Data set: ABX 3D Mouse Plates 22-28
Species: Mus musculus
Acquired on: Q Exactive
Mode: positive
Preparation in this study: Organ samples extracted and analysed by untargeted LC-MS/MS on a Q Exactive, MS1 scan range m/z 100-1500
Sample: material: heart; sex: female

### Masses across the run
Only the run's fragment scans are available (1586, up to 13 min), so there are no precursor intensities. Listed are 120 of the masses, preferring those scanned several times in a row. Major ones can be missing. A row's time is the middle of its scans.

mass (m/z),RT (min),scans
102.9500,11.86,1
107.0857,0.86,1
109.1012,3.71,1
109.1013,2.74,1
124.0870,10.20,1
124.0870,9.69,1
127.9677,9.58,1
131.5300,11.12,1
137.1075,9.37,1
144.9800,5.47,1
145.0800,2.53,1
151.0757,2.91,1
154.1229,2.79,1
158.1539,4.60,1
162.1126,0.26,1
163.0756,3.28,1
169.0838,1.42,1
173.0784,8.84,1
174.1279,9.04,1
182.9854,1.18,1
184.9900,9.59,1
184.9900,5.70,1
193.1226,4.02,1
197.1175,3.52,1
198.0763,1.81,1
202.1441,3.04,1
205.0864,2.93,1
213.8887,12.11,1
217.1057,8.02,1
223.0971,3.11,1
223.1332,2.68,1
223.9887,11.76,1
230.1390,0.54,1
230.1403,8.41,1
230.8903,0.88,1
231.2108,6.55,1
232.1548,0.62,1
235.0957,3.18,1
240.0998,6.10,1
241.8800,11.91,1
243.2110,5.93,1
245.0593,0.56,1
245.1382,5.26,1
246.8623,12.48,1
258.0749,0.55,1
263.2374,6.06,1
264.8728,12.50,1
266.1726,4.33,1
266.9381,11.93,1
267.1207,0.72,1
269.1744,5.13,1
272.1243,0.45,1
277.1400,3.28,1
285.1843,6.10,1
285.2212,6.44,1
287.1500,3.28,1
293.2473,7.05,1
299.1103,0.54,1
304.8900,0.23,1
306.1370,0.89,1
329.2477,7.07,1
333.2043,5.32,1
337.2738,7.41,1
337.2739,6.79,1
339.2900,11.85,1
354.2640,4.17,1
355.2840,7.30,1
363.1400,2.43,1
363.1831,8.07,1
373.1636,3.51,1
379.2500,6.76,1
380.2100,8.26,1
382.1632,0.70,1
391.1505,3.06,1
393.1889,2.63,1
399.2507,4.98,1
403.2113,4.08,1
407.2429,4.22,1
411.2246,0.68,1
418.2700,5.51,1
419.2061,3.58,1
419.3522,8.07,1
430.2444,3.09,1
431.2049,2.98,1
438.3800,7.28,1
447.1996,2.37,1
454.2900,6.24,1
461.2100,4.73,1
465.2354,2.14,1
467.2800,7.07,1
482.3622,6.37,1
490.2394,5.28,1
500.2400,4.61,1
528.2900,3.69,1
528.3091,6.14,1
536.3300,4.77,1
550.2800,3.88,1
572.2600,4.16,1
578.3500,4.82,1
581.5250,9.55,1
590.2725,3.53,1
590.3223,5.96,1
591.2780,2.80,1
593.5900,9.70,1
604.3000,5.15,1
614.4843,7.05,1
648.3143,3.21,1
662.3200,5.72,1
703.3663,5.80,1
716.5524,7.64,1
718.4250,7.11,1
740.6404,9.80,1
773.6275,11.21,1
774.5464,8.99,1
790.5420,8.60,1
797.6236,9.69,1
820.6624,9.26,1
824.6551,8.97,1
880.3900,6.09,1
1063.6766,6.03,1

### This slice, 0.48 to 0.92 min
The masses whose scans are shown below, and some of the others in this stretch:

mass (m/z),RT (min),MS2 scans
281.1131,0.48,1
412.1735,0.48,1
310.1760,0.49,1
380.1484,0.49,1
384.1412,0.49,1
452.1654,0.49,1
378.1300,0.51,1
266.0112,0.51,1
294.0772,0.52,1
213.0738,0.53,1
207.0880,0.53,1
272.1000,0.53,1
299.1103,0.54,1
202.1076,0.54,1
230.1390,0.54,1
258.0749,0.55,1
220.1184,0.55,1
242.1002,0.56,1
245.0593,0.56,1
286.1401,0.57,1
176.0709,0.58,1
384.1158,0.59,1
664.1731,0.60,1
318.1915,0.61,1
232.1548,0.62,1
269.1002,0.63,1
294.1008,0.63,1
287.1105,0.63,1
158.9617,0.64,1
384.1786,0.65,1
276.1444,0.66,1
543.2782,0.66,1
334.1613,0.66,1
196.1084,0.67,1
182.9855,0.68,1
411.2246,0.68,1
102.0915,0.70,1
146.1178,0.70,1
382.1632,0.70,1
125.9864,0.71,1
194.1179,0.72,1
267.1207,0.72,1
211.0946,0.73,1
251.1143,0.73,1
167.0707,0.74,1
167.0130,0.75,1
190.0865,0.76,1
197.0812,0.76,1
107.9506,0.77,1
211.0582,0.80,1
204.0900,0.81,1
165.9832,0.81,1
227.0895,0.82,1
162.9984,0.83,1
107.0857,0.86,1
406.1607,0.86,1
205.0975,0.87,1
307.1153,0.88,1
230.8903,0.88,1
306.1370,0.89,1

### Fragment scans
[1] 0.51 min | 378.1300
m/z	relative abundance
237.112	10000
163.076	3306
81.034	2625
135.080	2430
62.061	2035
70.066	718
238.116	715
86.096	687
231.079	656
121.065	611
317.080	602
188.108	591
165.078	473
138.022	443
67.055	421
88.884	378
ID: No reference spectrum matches. Candidate ion formulas, none certain: C17H20N3O7+, score 0.87. The first would be C17H19N3O7 as [M+H]+. Under C17H20N3O7+: assigned product ions: 237.112 C13H17O4+, 163.076 C10H11O2+, 135.080 C9H11O+, 81.034 C5H5O+.

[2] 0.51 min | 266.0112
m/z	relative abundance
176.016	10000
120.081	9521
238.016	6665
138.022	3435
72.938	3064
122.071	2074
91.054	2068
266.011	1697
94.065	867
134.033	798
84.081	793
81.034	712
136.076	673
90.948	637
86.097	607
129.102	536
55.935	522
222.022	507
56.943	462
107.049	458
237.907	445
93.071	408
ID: Probably not a sample metabolite as such: iron adduct ion, FeC10H12NO4+. A better scan would help confirm this. Confidence 0.72.

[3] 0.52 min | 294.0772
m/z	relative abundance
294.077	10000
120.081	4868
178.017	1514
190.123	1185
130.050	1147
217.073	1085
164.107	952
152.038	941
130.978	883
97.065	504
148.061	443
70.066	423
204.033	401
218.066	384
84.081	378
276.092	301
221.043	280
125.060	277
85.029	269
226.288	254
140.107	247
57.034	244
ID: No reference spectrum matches. Formula: undetermined. Low-mass fragments fit 130.050 C5H8NO3+, 125.060 C7H9O2+, 97.065 C6H9O+, 84.081 C5H10N+, 70.066 C4H8N+.

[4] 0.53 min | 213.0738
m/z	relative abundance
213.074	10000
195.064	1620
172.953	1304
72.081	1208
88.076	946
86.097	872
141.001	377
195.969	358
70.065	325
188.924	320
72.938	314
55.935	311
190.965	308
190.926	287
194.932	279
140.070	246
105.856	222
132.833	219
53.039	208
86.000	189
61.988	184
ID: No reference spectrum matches. Formula: undetermined. Precursor loses H2O to 195.064. Low-mass fragments fit 70.065 C4H8N+, 53.039 C4H5+. Often a marker: 70.065 (proline immonium); isomers are possible.

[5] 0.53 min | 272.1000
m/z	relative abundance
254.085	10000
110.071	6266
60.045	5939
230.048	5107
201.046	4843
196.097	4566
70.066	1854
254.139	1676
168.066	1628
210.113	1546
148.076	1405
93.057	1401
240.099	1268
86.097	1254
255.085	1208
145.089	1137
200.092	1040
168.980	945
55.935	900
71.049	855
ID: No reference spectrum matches. Formula: undetermined. Low-mass fragments fit 168.066 C8H10NO3+, 110.071 C5H8N3+, 86.097 C5H12N+, 70.066 C4H8N+, 60.045 C2H6NO+. Often a marker: 110.071 (histidine immonium), 70.066 (proline immonium); isomers are possible.

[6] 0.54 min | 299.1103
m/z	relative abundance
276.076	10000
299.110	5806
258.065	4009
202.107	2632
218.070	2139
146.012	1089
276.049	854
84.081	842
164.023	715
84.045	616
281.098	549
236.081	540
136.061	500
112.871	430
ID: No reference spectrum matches. Formula: undetermined. Low-mass fragments fit 84.081 C5H10N+, 84.045 C4H6NO+.

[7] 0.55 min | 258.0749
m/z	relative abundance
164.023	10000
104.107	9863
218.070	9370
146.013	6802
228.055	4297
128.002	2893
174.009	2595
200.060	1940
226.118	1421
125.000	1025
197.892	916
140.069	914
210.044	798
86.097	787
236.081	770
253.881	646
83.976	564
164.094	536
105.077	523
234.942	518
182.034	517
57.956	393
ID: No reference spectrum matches. Formula: undetermined. Low-mass fragments fit 104.107 C5H14NO+, 86.097 C5H12N+. Often a marker: 104.107 (choline); isomers are possible.

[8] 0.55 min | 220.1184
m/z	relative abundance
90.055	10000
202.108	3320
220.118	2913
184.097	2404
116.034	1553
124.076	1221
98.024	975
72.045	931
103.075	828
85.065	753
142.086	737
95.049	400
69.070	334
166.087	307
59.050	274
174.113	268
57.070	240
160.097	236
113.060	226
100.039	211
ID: [M+H]+ of pantothenic acid (C9H17NO5); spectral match. OC(=O)CCNC(=O)C(O)C(C)(C)CO. Belongs to Organooxygen compounds.

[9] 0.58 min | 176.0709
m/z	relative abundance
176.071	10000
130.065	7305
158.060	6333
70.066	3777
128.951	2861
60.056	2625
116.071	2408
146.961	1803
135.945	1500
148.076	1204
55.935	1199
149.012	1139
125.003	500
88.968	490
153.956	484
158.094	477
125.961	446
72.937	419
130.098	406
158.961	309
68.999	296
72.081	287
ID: Ion C10H10NO2+, likely [M+H]+ of C10H9NO2; structure open.

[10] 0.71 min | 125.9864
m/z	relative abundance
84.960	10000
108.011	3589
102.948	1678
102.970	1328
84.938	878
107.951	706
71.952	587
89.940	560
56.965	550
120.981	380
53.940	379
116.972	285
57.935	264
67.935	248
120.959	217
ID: Reads as inorganic or metal-containing ion. Confidence 0.80.

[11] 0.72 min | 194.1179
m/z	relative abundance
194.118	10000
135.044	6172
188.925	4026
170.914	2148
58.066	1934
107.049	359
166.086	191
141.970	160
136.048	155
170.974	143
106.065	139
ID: Tentatively (4-carboxyphenyl)methyl-trimethylazanium, C[N+](C)(C)Cc1ccc(C(=O)O)cc1 or a related isomer (C11H16NO2, [M]+). Confidence 0.52.
Structure candidates for C11H16NO2 [M]+, most likely first: (4-carboxyphenyl)methyl-trimethylazanium, C[N+](C)(C)Cc1ccc(C(=O)O)cc1 39% | (3-carboxyphenyl)methyl-trimethylazanium, C[N+](C)(C)Cc1cccc(C(=O)O)c1 3% | none of these 58%

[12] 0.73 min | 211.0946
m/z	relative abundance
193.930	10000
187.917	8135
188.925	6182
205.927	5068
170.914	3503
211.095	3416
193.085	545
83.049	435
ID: Reads as inorganic or metal-containing ion. Confidence 0.80.

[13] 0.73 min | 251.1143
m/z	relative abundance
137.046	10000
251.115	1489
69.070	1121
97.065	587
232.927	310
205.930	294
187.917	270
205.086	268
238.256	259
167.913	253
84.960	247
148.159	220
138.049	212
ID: Ion C11H15N4O3+, likely [M+H]+ of C11H14N4O3; structure open. A better scan would help confirm this. Confidence 0.89.

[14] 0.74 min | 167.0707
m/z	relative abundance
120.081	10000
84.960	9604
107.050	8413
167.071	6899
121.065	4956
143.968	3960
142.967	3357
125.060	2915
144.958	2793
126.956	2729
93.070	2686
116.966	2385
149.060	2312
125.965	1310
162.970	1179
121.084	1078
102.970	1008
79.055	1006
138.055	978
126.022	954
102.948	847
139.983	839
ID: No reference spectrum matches. Formula: undetermined. Precursor loses C2H2O to 125.060, CH2O2 to 121.065, C2H4O2 to 107.050, C2H2O3 to 93.070. Low-mass fragments fit 125.060 C7H9O2+, 121.065 C8H9O+, 107.050 C7H7O+, 93.070 C7H9+, 79.055 C6H7+.

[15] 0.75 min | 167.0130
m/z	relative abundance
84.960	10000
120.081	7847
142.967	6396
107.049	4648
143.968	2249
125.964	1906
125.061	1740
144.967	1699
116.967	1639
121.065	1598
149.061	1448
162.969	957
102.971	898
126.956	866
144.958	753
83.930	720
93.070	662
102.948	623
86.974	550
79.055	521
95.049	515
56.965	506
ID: Reads as inorganic or metal-containing ion. A better scan would help confirm this. Confidence 0.78.

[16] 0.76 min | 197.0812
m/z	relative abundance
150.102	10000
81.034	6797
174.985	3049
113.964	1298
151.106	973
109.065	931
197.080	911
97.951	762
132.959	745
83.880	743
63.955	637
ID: Best ion formula, uncertain: C10H13O4+. Another ion of the same compound would help confirm this. Much of the strong signal is not assigned to this ion.

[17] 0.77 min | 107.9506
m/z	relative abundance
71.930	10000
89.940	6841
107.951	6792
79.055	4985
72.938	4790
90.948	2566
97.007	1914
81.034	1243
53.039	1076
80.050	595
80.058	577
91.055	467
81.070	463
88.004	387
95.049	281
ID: Probably not a sample metabolite as such: iron adduct ion, FeH4O3+. Confidence 0.97.

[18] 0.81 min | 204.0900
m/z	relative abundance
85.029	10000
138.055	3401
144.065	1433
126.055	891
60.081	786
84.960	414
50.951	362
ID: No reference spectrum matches. Formula: undetermined. Low-mass fragments fit 60.081 C3H10N+.

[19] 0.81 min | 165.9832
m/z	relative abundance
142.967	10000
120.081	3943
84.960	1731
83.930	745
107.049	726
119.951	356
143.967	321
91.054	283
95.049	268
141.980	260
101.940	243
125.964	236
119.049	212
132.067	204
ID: Reads as inorganic or metal-containing ion. Confidence 0.80.

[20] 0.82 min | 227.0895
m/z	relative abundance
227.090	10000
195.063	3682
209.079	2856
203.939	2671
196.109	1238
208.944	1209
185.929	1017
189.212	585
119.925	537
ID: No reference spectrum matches. Formula: undetermined. Precursor loses H2O to 209.079, CH4O to 195.063.

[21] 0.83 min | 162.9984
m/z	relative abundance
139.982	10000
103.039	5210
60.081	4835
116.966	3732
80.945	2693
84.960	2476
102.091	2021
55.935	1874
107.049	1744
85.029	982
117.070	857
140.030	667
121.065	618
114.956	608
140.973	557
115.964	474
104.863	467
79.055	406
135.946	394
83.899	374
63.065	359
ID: Reads as inorganic or metal-containing ion. Confidence 0.80.

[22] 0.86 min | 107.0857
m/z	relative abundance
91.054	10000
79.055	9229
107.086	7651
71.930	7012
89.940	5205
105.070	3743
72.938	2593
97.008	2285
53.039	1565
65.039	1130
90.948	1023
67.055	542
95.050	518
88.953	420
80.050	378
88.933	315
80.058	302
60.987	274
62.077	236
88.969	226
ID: Best ion formula, uncertain: C8H11+. Confidence 0.82.

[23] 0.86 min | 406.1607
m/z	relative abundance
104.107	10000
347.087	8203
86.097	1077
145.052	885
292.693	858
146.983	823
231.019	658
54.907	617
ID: A weak lead: LPC 7:1;O, C15H30NO8P, [M+Na]+. Confidence 0.86.

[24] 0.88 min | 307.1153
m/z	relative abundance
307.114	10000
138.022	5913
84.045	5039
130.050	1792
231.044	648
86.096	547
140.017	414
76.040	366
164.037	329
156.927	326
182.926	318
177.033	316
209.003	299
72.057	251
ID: Best ion formula, uncertain: C14H20NaO6+. Another ion of the same compound would help confirm this.

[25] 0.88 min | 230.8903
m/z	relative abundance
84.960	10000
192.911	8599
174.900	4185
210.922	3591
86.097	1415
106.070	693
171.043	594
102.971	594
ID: Reads as inorganic or metal-containing ion. Confidence 0.80.

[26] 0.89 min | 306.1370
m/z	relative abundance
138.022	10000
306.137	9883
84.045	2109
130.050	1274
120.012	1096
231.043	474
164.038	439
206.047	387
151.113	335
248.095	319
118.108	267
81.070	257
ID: Assigned product ions: 138.022 C3H8NO3S+, 130.050 C5H8NO3+, 120.012 C3H6NO2S+, 84.045 C4H6NO+. Best ion formula, uncertain: C13H24NO5S+. Confidence 0.53.

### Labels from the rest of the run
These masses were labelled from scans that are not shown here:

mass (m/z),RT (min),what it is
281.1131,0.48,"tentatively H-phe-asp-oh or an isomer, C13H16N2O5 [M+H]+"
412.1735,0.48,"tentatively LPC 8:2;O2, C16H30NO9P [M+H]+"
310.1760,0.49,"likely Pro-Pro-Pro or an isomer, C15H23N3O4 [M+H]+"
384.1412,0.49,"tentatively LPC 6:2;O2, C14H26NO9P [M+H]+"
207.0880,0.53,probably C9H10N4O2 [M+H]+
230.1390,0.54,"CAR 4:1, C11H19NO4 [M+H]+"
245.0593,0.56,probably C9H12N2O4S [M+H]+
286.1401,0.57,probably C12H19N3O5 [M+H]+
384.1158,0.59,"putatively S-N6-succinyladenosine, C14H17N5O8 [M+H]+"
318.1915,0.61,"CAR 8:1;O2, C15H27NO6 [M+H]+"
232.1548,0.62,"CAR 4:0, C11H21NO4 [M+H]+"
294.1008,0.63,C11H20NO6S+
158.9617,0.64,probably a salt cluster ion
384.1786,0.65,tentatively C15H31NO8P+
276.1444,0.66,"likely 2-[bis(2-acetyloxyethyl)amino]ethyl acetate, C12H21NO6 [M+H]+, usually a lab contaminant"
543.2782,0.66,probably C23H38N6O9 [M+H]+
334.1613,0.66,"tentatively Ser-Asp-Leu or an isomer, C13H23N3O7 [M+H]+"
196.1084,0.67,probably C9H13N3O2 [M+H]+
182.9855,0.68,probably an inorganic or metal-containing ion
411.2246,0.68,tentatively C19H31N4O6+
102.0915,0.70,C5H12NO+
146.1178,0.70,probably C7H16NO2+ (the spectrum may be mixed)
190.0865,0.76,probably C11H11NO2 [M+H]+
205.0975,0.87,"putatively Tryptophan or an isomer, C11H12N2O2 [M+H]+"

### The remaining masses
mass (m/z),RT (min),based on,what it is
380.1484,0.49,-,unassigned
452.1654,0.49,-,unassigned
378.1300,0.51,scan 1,unassigned
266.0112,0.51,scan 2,probably an iron adduct ion
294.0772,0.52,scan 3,unassigned
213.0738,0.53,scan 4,unassigned
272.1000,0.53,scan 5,unassigned
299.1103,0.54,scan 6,unassigned
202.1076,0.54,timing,probably [M+H-H2O]+ of the molecule that gives 220.1184 (putatively pantothenic acid)
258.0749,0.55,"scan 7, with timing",probably [M+K]+ of the molecule that gives 220.1184 (putatively pantothenic acid)
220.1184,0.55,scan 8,"putatively pantothenic acid, C9H17NO5 [M+H]+"
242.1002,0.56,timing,probably [M+Na]+ of the molecule that gives 220.1184 (putatively pantothenic acid)
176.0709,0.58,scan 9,probably C10H9NO2 [M+H]+
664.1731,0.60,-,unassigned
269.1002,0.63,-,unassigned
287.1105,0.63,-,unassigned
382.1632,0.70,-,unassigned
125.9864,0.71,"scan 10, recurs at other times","probably an inorganic or metal-containing ion (perhaps background, or a peak's tail)"
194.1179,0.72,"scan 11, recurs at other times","tentatively (4-carboxyphenyl)methyl-trimethylazanium or an isomer, C11H16NO2 [M]+, usually a lab contaminant (perhaps background, or a peak's tail)"
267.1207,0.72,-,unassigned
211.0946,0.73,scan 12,probably an inorganic or metal-containing ion
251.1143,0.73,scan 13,probably C11H14N4O3 [M+H]+
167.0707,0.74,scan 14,unassigned
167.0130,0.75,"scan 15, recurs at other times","probably an inorganic or metal-containing ion (perhaps background, or a peak's tail)"
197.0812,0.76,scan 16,tentatively C10H13O4+ (the spectrum may be mixed)
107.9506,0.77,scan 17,probably an iron adduct ion
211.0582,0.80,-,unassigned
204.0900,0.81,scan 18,unassigned
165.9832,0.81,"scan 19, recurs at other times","probably an inorganic or metal-containing ion (perhaps background, or a peak's tail)"
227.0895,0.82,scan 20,unassigned
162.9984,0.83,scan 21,probably an inorganic or metal-containing ion
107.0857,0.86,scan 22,tentatively C8H11+
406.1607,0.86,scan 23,"tentatively LPC 7:1;O, C15H30NO8P [M+Na]+"
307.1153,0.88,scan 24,tentatively C14H20NaO6+
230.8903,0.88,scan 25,probably an inorganic or metal-containing ion
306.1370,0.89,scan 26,tentatively C13H24NO5S+

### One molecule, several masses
- At 0.55 min, 4 masses probably come from one molecule, putatively pantothenic acid (C9H17NO5): 220.1184 [M+H]+, 242.1002 [M+Na]+, 258.0749 [M+K]+ and 202.1076 [M+H-H2O]+.